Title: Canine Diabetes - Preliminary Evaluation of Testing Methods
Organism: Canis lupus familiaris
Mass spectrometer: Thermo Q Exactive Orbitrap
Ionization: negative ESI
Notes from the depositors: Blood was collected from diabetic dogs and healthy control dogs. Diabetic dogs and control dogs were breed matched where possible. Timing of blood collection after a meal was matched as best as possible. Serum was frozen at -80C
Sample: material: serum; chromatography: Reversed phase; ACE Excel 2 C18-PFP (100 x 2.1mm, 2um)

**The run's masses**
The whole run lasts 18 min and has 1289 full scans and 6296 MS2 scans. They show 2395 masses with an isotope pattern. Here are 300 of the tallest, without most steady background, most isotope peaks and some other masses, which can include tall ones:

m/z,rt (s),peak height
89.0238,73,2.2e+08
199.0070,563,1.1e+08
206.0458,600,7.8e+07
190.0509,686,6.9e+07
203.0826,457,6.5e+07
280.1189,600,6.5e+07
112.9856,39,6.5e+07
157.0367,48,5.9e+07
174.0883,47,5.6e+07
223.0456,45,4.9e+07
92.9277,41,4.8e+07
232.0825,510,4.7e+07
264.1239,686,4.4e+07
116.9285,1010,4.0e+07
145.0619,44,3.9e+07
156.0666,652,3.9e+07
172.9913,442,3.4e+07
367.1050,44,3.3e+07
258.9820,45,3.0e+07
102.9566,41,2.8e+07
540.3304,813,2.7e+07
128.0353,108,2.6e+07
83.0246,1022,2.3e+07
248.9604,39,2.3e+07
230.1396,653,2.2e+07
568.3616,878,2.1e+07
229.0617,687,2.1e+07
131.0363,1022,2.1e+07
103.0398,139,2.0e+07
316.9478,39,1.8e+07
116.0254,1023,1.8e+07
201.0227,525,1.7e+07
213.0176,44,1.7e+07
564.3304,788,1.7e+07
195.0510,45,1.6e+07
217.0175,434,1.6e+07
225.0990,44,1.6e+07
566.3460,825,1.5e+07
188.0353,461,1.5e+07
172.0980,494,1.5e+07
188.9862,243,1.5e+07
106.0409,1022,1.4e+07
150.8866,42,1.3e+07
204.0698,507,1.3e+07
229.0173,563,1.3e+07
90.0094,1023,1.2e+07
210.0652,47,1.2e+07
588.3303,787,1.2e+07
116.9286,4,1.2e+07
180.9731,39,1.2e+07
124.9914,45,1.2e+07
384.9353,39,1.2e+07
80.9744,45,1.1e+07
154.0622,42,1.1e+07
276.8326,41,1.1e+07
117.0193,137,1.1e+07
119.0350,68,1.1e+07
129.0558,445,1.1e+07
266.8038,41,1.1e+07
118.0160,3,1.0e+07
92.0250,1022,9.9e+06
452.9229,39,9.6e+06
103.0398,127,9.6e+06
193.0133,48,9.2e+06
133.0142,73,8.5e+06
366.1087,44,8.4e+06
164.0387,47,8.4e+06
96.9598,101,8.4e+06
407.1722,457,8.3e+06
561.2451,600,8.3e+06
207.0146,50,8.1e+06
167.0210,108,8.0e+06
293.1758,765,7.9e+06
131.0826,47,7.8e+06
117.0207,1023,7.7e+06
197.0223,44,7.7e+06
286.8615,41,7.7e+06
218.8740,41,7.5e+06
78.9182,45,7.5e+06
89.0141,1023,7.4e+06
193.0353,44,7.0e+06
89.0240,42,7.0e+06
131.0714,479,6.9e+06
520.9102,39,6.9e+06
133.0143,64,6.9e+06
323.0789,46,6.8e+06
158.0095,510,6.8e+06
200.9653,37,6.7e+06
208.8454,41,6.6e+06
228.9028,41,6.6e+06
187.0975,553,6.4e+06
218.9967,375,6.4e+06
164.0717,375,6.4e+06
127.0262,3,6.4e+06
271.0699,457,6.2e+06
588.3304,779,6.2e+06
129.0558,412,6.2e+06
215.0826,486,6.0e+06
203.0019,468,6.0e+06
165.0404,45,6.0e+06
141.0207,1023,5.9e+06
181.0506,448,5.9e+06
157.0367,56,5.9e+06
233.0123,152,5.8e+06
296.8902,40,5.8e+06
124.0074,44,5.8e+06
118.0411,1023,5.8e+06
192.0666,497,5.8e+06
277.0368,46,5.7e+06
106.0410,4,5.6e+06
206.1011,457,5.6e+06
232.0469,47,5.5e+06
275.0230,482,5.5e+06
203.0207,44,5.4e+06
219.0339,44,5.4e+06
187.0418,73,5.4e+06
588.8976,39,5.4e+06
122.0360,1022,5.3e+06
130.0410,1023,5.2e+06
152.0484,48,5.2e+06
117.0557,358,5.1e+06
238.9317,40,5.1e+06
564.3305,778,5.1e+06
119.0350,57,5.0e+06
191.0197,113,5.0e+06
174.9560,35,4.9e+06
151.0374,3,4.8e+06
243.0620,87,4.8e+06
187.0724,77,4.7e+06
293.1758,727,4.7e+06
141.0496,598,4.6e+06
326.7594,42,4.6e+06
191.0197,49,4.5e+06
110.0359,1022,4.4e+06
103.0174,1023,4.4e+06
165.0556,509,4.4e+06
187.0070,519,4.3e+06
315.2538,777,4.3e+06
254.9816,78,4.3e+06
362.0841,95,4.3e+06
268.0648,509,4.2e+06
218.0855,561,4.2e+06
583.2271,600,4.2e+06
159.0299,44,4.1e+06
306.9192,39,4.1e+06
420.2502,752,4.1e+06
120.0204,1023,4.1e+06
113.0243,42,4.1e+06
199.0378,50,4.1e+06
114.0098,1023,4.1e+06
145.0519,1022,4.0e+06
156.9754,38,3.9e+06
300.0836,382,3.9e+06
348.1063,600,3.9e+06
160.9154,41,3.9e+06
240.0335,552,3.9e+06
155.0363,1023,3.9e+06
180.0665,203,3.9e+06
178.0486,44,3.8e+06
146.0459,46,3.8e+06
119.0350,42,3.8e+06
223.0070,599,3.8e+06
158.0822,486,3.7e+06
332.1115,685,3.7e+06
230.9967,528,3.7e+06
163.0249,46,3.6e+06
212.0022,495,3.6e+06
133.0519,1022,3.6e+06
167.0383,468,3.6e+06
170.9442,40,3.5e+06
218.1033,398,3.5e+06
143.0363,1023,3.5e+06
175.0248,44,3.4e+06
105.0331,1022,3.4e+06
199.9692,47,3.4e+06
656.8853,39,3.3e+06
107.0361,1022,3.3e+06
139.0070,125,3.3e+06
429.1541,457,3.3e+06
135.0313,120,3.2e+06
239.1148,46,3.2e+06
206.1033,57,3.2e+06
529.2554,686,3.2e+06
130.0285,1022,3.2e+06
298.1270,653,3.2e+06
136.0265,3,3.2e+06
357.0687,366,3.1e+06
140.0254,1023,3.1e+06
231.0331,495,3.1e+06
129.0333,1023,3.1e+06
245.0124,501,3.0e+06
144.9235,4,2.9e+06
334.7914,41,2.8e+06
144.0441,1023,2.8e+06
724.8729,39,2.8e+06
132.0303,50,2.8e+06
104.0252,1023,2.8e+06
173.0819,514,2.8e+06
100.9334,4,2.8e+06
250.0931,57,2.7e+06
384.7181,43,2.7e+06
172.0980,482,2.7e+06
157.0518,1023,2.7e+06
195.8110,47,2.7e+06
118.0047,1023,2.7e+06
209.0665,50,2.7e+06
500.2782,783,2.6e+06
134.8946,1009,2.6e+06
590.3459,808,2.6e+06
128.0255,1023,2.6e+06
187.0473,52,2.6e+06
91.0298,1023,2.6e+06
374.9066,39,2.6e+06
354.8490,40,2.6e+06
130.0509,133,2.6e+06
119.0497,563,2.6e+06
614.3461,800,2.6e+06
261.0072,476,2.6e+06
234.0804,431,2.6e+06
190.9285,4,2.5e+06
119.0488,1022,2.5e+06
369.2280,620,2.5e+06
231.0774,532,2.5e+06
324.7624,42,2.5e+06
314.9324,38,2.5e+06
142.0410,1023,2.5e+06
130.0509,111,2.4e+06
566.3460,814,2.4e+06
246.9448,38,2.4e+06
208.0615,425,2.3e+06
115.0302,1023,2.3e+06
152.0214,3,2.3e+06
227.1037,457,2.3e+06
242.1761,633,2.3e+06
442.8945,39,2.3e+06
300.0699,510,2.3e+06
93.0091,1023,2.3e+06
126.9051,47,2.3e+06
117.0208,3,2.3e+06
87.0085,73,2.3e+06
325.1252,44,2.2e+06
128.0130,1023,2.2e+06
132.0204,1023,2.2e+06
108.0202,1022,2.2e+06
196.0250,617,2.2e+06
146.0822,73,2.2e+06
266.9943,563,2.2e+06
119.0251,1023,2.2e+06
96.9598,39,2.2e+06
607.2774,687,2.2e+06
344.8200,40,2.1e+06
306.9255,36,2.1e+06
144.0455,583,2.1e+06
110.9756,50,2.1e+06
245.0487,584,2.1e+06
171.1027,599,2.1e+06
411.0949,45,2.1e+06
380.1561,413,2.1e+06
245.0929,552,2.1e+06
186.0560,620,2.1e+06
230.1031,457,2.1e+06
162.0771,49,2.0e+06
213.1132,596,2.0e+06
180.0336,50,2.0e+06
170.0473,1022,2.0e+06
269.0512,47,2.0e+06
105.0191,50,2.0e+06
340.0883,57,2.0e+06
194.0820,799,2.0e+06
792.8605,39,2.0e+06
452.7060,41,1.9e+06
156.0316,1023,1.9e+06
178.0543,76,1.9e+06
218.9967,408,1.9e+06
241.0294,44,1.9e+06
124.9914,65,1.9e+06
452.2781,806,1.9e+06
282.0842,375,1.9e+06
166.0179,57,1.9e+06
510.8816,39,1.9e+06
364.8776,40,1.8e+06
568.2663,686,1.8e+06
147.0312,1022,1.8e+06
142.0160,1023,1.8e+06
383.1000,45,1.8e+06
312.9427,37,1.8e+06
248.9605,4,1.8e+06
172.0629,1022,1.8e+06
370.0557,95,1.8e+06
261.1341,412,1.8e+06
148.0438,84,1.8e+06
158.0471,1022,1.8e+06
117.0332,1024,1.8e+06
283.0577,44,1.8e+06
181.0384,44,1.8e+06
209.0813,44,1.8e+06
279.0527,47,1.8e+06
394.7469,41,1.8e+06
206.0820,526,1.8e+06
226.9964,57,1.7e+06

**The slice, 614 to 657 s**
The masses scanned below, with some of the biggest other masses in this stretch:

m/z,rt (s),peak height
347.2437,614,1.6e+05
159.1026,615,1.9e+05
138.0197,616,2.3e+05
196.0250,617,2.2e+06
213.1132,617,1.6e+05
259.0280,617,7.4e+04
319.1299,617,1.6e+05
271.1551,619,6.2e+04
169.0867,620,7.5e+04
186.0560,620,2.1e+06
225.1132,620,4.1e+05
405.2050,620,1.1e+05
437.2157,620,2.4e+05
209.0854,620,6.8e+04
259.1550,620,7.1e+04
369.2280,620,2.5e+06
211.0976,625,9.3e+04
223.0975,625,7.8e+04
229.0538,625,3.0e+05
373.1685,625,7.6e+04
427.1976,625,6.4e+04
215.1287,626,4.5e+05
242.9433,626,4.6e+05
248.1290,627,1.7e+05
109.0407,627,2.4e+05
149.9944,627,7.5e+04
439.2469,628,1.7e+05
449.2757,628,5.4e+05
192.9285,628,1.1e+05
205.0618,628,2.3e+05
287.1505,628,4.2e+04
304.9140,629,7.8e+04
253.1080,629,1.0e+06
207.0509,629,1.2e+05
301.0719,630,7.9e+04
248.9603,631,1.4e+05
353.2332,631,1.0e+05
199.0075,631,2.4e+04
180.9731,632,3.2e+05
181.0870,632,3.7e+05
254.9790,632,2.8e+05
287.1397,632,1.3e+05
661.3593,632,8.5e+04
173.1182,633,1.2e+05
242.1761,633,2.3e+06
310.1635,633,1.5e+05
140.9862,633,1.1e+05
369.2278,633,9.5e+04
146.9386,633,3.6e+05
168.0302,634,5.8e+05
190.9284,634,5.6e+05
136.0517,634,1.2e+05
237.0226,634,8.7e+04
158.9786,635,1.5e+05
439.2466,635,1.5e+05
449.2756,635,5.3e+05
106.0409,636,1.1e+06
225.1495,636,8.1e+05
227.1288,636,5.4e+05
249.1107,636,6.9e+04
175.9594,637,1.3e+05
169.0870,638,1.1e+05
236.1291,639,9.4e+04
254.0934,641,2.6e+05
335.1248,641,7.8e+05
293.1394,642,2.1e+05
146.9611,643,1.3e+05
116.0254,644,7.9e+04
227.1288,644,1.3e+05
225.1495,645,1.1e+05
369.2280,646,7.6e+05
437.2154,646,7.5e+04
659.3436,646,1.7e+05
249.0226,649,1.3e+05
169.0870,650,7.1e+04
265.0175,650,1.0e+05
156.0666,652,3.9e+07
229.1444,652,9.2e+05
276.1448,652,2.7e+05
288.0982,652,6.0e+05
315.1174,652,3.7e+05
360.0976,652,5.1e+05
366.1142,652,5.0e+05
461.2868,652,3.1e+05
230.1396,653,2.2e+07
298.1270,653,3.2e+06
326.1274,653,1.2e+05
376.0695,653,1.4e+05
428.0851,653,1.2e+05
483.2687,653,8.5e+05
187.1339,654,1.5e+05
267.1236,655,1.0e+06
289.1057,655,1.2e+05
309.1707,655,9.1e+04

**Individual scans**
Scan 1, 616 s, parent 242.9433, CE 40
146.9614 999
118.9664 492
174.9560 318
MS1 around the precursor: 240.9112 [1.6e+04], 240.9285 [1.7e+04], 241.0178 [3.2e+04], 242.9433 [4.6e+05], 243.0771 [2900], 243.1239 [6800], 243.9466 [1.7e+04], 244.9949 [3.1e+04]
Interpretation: Reads as inorganic or metal-containing ion.

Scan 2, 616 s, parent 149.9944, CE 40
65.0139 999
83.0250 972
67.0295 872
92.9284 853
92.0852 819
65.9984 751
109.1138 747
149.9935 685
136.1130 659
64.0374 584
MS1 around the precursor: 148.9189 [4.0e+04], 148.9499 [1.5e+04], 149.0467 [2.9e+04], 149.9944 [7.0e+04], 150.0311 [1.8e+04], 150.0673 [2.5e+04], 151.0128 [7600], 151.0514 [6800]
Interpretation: Reads as inorganic or metal-containing ion. This scan alone may not settle the call.

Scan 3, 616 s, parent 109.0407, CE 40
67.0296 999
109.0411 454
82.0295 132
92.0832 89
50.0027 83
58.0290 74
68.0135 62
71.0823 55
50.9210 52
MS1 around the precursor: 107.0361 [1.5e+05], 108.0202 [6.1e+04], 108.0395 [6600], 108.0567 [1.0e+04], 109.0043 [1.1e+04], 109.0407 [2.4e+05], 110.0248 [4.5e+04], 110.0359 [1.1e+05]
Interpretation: Likely formula C5H6N2O ([M-H]-, ion C5H5N2O-).
Annotated peaks:
  50.0027 = C3N- loss of C2H5NO
  67.0296 = C3H3N2- loss of C2H2O
  68.0135 = C3H2NO- loss of C2H3N
  82.0295 = C4H4NO- loss of HCN
  109.0411 = precursor
Possible structures for C5H6N2O [M-H]- (probability):
  0.31 N-[(Z)-2-cyanoethenyl]acetamide, CC(=O)NC=CC#N
  0.12 N-(1-cyanoethenyl)acetamide, C=C(C#N)NC(C)=O
  0.04 1-Acetylimidazole, CC(=O)n1ccnc1
  0.53 something else

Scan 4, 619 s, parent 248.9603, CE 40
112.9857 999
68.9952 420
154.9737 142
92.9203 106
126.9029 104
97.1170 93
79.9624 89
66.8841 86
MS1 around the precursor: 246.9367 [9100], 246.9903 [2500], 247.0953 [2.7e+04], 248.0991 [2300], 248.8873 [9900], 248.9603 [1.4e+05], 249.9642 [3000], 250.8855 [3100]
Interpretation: Reads as inorganic or metal-containing ion.

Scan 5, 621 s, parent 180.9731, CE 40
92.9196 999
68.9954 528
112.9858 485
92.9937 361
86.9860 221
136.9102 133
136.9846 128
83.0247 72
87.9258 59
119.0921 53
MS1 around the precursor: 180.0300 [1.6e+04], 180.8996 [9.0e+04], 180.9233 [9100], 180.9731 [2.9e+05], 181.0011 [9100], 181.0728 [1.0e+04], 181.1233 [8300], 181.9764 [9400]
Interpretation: The ion is C3HF3NaO4-. This ion alone may not settle the call.
Annotated peaks:
  68.9954 = CF3-
  86.9860 = CHFNaO2- loss of C2F2O2
  112.9858 = C2F3O2- loss of CHNaO2

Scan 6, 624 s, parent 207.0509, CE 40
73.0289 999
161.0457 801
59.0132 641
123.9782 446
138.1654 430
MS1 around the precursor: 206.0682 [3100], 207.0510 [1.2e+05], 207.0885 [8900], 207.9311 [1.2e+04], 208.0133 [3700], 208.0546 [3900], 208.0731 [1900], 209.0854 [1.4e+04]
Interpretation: The ion is C7H11O7-.
Annotated peaks:
  59.0132 = C2H3O2-
  73.0289 = C3H5O2-
  161.0457 = C6H9O5- loss of CH2O2

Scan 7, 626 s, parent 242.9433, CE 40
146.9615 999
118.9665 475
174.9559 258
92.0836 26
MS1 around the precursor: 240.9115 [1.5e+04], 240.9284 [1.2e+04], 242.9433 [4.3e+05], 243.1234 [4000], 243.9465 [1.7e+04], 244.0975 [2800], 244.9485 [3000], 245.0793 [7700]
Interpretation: Reads as inorganic or metal-containing ion.

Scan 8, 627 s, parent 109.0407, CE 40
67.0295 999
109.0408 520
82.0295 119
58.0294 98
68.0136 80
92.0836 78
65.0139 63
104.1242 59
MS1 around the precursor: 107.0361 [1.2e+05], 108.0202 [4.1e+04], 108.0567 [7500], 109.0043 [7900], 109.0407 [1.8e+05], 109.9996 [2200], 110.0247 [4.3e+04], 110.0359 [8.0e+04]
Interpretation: Likely formula C5H6N2O ([M-H]-, ion C5H5N2O-).
Annotated peaks:
  65.0139 = C3HN2- loss of C2H4O
  67.0295 = C3H3N2- loss of C2H2O
  68.0136 = C3H2NO- loss of C2H3N
  82.0295 = C4H4NO- loss of HCN
  109.0408 = precursor
Possible structures for C5H6N2O [M-H]- (probability):
  0.43 N-[(Z)-2-cyanoethenyl]acetamide, CC(=O)NC=CC#N
  0.08 N-(1-cyanoethenyl)acetamide, C=C(C#N)NC(C)=O
  0.49 something else

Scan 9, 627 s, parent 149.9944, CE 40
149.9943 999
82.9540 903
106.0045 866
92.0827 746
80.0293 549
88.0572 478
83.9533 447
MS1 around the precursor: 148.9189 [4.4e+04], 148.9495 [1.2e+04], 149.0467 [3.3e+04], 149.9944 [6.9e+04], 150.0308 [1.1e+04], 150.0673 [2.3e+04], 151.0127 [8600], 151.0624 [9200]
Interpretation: Reads as inorganic or metal-containing ion. This scan alone may not settle the call.

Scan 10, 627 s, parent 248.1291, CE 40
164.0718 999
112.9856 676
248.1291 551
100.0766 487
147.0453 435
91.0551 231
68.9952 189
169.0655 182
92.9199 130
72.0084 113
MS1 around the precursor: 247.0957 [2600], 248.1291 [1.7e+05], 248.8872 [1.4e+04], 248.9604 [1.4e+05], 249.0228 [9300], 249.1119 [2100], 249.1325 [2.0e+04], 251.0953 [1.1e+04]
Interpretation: The ion is C14H18NO3-. Likely class: Carboxylic acids and derivatives.
Annotated peaks:
  72.0084 = C2H2NO2-
  91.0551 = C7H7-
  100.0766 = C5H10NO-
  147.0453 = C9H7O2-
  164.0718 = C9H10NO2- loss of C5H8O
  169.0655 = C12H9O-
  248.1291 = precursor

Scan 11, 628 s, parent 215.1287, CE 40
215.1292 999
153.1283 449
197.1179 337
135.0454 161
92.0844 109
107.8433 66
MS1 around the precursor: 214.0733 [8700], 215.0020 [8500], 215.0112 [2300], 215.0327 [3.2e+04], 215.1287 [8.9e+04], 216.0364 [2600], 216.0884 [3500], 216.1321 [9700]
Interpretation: Likely formula C11H20O4 ([M-H]-, ion C11H19O4-). Likely class: Fatty Acyls.
Annotated peaks:
  135.0454 = C8H7O2-
  153.1283 = C10H17O- loss of CH2O3
  197.1179 = C11H17O3- loss of H2O
  215.1292 = precursor
Possible structures for C11H20O4 [M-H]- (probability):
  0.28 Undecanedioic acid, O=C(O)CCCCCCCCCC(=O)O
  0.72 something else

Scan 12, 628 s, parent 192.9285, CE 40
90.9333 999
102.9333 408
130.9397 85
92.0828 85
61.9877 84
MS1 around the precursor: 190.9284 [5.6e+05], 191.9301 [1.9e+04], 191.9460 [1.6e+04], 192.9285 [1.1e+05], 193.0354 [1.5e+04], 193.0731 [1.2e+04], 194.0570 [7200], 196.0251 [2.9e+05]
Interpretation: Reads as inorganic or metal-containing ion.

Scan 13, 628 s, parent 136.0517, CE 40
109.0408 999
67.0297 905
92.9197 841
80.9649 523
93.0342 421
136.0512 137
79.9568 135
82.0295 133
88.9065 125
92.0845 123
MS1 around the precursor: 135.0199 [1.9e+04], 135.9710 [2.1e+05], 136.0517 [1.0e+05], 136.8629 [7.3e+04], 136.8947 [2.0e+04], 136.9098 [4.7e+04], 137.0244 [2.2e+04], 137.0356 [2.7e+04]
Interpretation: Likely formula C6H7N3O ([M-H]-, ion C6H6N3O-). The spectrum may be mixed.

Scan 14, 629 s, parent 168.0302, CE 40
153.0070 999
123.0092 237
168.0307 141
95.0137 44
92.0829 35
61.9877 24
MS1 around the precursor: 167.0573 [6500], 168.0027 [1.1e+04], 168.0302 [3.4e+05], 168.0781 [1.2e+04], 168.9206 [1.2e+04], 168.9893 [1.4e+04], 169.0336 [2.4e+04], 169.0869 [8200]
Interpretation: Likely formula C7H7NO4 ([M-H]-, ion C7H6NO4-).
Annotated peaks:
  95.0137 = C5H3O2- loss of C2H3NO2
  168.0307 = precursor
Possible structures for C7H7NO4 [M-H]- (probability):
  0.08 2-Methoxy-4-nitrophenol, COc1cc([N+](=O)[O-])ccc1O
  0.07 2-Methoxy-5-nitrophenol, COc1ccc([N+](=O)[O-])cc1O
  0.85 something else

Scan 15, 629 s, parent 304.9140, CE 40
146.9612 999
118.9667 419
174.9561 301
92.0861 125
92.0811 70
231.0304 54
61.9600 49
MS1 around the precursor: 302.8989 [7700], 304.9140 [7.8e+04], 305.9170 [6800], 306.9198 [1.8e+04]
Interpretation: Reads as inorganic or metal-containing ion.

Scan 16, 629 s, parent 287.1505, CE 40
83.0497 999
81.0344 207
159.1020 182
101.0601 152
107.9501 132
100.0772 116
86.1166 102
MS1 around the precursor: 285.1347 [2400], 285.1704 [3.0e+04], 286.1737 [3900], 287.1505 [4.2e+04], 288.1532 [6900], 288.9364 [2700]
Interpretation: [M-H]- of C14H24O6: Mono(2-ethyl-5-carboxypentyl) adipate, CCC(CCCC(=O)O)COC(=O)CCCCC(=O)O, or an isomer much like it.
Annotated peaks:
  81.0344 = C5H5O-
  83.0497 = C5H7O-
  101.0601 = C5H9O2-
  159.1020 = C8H15O3-

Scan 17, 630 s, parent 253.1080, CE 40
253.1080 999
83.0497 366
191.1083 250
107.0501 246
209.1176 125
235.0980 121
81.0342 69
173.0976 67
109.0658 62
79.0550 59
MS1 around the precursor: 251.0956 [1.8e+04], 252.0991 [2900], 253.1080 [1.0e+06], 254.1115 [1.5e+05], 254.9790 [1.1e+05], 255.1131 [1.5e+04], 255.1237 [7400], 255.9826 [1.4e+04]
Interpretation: Likely formula C13H18O5 ([M-H]-, ion C13H17O5-).
Annotated peaks:
  79.0550 = C6H7-
  81.0342 = C5H5O-
  83.0497 = C5H7O-
  107.0501 = C7H7O-
  109.0658 = C7H9O-
  173.0976 = C12H13O- loss of CH4O4
  191.1083 = C12H15O2- loss of CH2O3
  209.1176 = C12H17O3- loss of CO2
  235.0980 = C13H15O4- loss of H2O
  253.1080 = precursor

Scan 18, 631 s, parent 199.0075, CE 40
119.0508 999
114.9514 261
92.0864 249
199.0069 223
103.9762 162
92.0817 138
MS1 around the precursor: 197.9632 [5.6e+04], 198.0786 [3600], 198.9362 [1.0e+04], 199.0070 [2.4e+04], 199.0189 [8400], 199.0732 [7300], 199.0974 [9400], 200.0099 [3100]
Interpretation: Likely formula C8H8O4S ([M-H]-, ion C8H7O4S-). This scan alone may not settle the call. The spectrum may be mixed.
Annotated peaks:
  119.0508 = C8H7O- loss of SO3
  199.0069 = precursor
Possible structures for C8H8O4S [M-H]- (probability):
  0.18 (3-ethenylphenyl)oxidanesulfonic acid, C=Cc1cccc(OS(=O)(=O)O)c1
  0.06 4-vinylphenol sulfate, C=Cc1ccc(OS(=O)(=O)O)cc1
  0.76 something else

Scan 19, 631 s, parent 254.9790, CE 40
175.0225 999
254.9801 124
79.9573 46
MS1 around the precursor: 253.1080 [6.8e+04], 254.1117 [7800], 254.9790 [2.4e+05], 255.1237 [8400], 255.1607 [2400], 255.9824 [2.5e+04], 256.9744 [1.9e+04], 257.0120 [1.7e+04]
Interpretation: Likely formula C10H8O4S2 ([M-H]-, ion C10H7O4S2-).
Annotated peaks:
  175.0225 = C10H7OS- loss of SO3
  254.9801 = precursor

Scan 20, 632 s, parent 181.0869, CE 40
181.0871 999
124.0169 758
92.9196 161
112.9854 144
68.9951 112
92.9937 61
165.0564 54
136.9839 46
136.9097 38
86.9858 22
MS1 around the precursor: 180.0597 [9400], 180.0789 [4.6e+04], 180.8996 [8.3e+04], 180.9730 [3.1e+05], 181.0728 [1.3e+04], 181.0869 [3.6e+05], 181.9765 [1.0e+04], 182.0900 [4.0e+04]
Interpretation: Likely formula C10H14O3 ([M-H]-, ion C10H13O3-). Likely class: Benzene and substituted derivatives.
Annotated peaks:
  124.0169 = C6H4O3-•
  165.0564 = C9H9O3- loss of CH4
  181.0871 = precursor

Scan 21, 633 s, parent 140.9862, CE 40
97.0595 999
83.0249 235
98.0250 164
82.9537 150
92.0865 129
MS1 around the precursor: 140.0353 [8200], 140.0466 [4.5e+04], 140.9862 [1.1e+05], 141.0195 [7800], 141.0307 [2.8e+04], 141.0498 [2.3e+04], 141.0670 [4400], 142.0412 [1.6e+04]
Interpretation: Unassigned.

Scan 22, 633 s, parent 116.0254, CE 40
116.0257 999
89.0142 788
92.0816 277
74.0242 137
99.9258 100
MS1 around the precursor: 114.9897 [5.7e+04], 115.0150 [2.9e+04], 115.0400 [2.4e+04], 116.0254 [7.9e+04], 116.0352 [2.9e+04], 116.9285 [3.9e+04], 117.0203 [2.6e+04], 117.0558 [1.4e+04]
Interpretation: Likely formula C6H3N3 ([M-H]-, ion C6H2N3-).
Possible structures for C6H3N3 [M-H]- (probability):
  0.10 prop-1-ene-1,1,3-tricarbonitrile, N#CCC=C(C#N)C#N
  0.04 1H-pyrrole-3,4-dicarbonitrile, N#Cc1c[nH]cc1C#N
  0.03 1H-pyrrole-2,3-dicarbonitrile, N#Cc1cc[nH]c1C#N
  0.83 something else

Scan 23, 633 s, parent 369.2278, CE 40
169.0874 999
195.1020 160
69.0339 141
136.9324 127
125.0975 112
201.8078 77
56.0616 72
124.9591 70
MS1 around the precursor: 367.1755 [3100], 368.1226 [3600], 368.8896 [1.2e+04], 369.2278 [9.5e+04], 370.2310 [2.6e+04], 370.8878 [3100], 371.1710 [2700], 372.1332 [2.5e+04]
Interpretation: Tentatively TXB2, CCCCCC(O)C=CC1OC(O)CC(O)C1CC=CCCCC(=O)O (C20H34O6, [M-H]-). Likely class: Fatty Acyls.
Annotated peaks:
  69.0339 = C4H5O-
  125.0975 = C8H13O-
  169.0874 = C9H13O3-
  195.1020 = C11H15O3-
Possible structures for C20H34O6 [M-H]- (probability):
  0.68 TXB2, CCCCCC(O)C=CC1OC(O)CC(O)C1CC=CCCCC(=O)O
  0.32 something else

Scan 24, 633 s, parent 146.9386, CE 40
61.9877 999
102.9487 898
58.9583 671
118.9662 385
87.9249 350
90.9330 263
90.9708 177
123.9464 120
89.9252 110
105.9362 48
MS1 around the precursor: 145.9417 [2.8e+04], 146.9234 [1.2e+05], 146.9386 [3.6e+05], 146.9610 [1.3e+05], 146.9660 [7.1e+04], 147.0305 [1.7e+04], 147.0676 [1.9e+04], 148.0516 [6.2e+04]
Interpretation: Reads as inorganic or metal-containing ion. The spectrum may be mixed.

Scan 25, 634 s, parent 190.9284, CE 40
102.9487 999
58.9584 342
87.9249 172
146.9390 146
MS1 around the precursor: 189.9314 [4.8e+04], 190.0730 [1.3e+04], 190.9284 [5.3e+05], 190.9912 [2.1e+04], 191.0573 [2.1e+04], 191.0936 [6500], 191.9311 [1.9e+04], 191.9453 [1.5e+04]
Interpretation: Reads as inorganic or metal-containing ion.

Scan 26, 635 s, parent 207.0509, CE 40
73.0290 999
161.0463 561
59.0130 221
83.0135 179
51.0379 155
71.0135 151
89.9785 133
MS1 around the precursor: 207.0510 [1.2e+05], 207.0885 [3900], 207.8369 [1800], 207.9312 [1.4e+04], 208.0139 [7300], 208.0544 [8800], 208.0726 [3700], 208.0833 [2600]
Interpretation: The ion is C7H11O7-.
Annotated peaks:
  59.0130 = C2H3O2-
  71.0135 = C3H3O2-
  73.0290 = C3H5O2-
  83.0135 = C4H3O2-
  161.0463 = C6H9O5- loss of CH2O2

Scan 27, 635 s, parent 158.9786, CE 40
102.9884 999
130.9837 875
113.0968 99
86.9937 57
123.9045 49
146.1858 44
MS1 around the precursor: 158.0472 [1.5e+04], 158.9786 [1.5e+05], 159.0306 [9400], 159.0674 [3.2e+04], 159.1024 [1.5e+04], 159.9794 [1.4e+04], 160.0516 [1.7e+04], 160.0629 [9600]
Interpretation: Probably not a sample metabolite as such: magnesium adduct ion, MgC3H3O6-.

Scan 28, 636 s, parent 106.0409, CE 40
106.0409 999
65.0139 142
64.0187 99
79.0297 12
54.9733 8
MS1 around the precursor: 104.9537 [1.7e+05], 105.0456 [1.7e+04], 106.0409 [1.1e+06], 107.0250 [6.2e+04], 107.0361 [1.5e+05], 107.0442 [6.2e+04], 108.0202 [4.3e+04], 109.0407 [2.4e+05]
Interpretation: Likely formula C5H5N3 ([M-H]-, ion C5H4N3-).
Annotated peaks:
  64.0187 = C4H2N- loss of CH2N2
  65.0139 = C3HN2- loss of C2H3N
  79.0297 = C4H3N2- loss of HCN
  106.0409 = precursor
Possible structures for C5H5N3 [M-H]- (probability):
  0.06 2-(1-aminoethylidene)propanedinitrile, CC(N)=C(C#N)C#N
  0.05 CC(CC#N)=NC#N (in silico)
  0.89 something else

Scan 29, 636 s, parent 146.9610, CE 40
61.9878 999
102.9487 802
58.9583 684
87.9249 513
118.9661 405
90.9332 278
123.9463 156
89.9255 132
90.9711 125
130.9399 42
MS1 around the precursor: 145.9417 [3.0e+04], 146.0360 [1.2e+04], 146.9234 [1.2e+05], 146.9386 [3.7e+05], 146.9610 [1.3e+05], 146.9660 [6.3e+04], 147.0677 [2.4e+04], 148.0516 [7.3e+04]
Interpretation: Reads as inorganic or metal-containing ion. The spectrum may be mixed.

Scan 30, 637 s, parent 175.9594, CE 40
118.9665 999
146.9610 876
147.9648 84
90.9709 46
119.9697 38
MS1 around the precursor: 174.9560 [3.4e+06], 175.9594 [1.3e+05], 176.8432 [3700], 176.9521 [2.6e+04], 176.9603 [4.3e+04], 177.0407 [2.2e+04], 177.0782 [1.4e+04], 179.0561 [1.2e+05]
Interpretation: Reads as inorganic or metal-containing ion.

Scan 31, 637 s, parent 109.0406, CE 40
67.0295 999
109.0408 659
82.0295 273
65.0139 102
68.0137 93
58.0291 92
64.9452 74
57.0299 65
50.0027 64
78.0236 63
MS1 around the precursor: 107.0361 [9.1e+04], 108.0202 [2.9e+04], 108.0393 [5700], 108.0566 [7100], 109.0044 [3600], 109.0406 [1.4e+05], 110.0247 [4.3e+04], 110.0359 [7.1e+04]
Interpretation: Likely formula C5H6N2O ([M-H]-, ion C5H5N2O-).
Annotated peaks:
  50.0027 = C3N- loss of C2H5NO
  65.0139 = C3HN2- loss of C2H4O
  67.0295 = C3H3N2- loss of C2H2O
  68.0137 = C3H2NO- loss of C2H3N
  82.0295 = C4H4NO- loss of HCN
  109.0408 = precursor
Possible structures for C5H6N2O [M-H]- (probability):
  0.30 N-[(Z)-2-cyanoethenyl]acetamide, CC(=O)NC=CC#N
  0.12 N-(1-cyanoethenyl)acetamide, C=C(C#N)NC(C)=O
  0.04 1-Acetylimidazole, CC(=O)n1ccnc1
  0.54 something else

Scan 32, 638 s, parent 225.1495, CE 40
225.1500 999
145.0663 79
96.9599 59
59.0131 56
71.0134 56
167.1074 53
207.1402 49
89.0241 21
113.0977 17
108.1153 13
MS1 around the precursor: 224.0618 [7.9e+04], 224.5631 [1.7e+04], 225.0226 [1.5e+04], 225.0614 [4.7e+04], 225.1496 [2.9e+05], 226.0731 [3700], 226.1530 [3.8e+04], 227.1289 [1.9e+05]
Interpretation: The ion is C13H21O3-.
Annotated peaks:
  59.0131 = C2H3O2-
  71.0134 = C3H3O2-
  89.0241 = C3H5O3-
  113.0977 = C7H13O-
  145.0663 = C10H9O-
  167.1074 = C10H15O2- loss of C3H6O
  225.1500 = precursor

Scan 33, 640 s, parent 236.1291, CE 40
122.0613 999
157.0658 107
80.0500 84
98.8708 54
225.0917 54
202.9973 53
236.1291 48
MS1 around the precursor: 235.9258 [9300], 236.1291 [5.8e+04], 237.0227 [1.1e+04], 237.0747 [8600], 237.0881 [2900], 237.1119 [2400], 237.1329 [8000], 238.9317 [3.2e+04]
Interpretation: The ion is C13H18NO3-.
Annotated peaks:
  80.0500 = C5H6N-
  122.0613 = C7H8NO-
  157.0658 = C11H9O-
  236.1291 = precursor

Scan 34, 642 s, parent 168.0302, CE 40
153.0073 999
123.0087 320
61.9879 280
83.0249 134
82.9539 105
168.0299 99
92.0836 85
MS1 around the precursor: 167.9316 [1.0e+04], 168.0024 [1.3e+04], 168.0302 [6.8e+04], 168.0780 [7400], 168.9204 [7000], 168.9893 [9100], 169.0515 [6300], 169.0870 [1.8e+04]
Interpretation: The ion is C7H6NO4-.

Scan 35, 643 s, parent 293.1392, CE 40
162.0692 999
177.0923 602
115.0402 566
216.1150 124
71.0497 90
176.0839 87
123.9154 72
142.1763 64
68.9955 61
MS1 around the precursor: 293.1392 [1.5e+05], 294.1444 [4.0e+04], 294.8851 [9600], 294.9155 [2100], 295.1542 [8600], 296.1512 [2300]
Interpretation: The ion is C16H21O5-.
Annotated peaks:
  71.0497 = C4H7O-
  115.0402 = C5H7O3-
  162.0692 = C10H10O2-•
  177.0923 = C11H13O2-
  216.1150 = C14H16O2-•

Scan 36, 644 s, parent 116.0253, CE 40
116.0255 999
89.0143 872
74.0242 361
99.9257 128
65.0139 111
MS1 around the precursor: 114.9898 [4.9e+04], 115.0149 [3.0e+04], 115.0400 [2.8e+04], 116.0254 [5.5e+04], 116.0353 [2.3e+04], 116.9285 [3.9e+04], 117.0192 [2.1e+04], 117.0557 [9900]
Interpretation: Likely formula C6H3N3 ([M-H]-, ion C6H2N3-).
Possible structures for C6H3N3 [M-H]- (probability):
  0.11 prop-1-ene-1,1,3-tricarbonitrile, N#CCC=C(C#N)C#N
  0.04 1H-pyrrole-3,4-dicarbonitrile, N#Cc1c[nH]cc1C#N
  0.03 1H-pyrrole-2,3-dicarbonitrile, N#Cc1cc[nH]c1C#N
  0.82 something else

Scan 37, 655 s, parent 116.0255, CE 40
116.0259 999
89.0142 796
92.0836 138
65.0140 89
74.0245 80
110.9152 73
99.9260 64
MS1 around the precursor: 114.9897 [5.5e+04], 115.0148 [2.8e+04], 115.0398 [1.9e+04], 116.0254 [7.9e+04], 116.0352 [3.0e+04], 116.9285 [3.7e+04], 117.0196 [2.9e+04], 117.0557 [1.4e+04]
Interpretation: Likely formula C6H3N3 ([M-H]-, ion C6H2N3-).
Possible structures for C6H3N3 [M-H]- (probability):
  0.10 prop-1-ene-1,1,3-tricarbonitrile, N#CCC=C(C#N)C#N
  0.04 1H-pyrrole-3,4-dicarbonitrile, N#Cc1c[nH]cc1C#N
  0.03 1H-pyrrole-2,3-dicarbonitrile, N#Cc1cc[nH]c1C#N
  0.83 something else

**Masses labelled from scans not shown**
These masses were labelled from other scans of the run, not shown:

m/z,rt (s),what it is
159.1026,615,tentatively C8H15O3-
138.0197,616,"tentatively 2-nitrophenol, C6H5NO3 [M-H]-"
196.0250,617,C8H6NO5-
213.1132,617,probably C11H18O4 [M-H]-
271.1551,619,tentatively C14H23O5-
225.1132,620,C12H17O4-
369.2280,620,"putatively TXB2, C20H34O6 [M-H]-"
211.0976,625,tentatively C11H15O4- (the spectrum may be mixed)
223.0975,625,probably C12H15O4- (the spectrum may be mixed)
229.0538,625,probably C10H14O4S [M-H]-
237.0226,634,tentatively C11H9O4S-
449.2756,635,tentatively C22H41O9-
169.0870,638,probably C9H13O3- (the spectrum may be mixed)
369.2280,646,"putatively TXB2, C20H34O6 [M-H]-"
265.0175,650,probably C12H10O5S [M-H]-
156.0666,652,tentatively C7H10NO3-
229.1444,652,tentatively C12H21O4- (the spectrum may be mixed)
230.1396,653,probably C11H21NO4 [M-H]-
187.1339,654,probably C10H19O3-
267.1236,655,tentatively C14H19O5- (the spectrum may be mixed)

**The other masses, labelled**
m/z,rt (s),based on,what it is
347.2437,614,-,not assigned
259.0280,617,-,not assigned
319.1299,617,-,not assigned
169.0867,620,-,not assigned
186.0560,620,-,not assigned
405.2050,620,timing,probably [M+Cl]- of the molecule that gives 369.2280 (putatively TXB2)
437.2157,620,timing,probably [M-H+HCOONa]- of the molecule that gives 369.2280 (putatively TXB2)
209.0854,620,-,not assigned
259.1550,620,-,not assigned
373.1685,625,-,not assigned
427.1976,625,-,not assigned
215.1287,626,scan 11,probably C11H20O4 [M-H]-
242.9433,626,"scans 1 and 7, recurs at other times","probably an inorganic or metal-containing ion (perhaps background, or a peak's tail)"
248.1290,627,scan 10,C14H18NO3-
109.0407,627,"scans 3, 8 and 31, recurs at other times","probably C5H6N2O [M-H]- (perhaps background, or a peak's tail)"
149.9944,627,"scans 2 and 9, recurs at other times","probably an inorganic or metal-containing ion (perhaps background, or a peak's tail)"
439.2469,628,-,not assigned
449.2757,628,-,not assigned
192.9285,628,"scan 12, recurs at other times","probably an inorganic or metal-containing ion (perhaps background, or a peak's tail)"
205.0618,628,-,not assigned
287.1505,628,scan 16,"Mono(2-ethyl-5-carboxypentyl) adipate or an isomer, C14H24O6 [M-H]-, usually a lab contaminant"
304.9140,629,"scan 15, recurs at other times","probably an inorganic or metal-containing ion (perhaps background, or a peak's tail)"
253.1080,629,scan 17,probably C13H18O5 [M-H]-
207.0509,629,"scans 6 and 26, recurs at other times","C7H11O7- (perhaps background, or a peak's tail)"
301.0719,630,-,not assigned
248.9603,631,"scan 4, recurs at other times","probably an inorganic or metal-containing ion (perhaps background, or a peak's tail)"
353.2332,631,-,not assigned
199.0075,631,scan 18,probably C8H8O4S [M-H]- (the spectrum may be mixed)
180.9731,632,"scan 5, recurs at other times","probably C3HF3NaO4- (perhaps background, or a peak's tail)"
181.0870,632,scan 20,probably C10H14O3 [M-H]-
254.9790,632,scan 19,probably C10H8O4S2 [M-H]-
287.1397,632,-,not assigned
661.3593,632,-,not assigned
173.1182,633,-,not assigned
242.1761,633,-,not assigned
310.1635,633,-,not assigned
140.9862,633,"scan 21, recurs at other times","not assigned (perhaps background, or a peak's tail)"
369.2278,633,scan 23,"tentatively TXB2, C20H34O6 [M-H]-"
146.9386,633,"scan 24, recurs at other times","probably an inorganic or metal-containing ion (perhaps background, or a peak's tail)"
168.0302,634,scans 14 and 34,probably C7H7NO4 [M-H]-
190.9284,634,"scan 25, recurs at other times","probably an inorganic or metal-containing ion (perhaps background, or a peak's tail)"
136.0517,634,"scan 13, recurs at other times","probably C6H7N3O [M-H]- (the spectrum may be mixed) (perhaps background, or a peak's tail)"
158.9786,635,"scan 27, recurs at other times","probably a magnesium adduct ion (perhaps background, or a peak's tail)"
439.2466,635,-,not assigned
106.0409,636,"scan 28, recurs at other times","probably C5H5N3 [M-H]- (perhaps background, or a peak's tail)"
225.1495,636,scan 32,C13H21O3-
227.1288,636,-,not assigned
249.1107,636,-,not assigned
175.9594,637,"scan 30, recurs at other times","probably an inorganic or metal-containing ion (perhaps background, or a peak's tail)"
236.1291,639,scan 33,C13H18NO3-
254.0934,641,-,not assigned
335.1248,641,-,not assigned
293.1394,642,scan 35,C16H21O5-
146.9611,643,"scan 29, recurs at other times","probably an inorganic or metal-containing ion (perhaps background, or a peak's tail)"
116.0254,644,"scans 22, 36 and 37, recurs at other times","probably C6H3N3 [M-H]- (perhaps background, or a peak's tail)"
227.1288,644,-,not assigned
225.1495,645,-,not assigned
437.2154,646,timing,probably [M-H+HCOONa]- of the molecule that gives 369.2280 (putatively TXB2)
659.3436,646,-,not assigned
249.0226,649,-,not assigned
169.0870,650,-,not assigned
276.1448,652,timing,probably [M+HCOO]- of the molecule that gives 230.1396 (C11H21NO4)
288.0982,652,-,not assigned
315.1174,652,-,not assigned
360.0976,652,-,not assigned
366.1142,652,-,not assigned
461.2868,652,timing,probably [2M-H]- of the molecule that gives 230.1396 (C11H21NO4)
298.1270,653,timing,probably [M-H+HCOONa]- of the molecule that gives 230.1396 (C11H21NO4)
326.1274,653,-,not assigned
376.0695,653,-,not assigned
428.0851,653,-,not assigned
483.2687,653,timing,probably [2M+Na-2H]- of the molecule that gives 230.1396 (C11H21NO4)
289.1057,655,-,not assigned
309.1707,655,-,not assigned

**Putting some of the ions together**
- At 620 s, 3 masses probably come from one molecule, putatively TXB2 (C20H34O6): 369.2280 [M-H]-, 405.2050 [M+Cl]- and 437.2157 [M-H+HCOONa]-.
- At 646 s, 2 masses probably come from one molecule, putatively TXB2 (C20H34O6): 369.2280 [M-H]- and 437.2154 [M-H+HCOONa]-.
- At 653 s, 5 masses probably come from one molecule, C11H21NO4: 230.1396 [M-H]-, 276.1448 [M+HCOO]-, 298.1270 [M-H+HCOONa]-, 461.2868 [2M-H]- and 483.2687 [2M+Na-2H]-.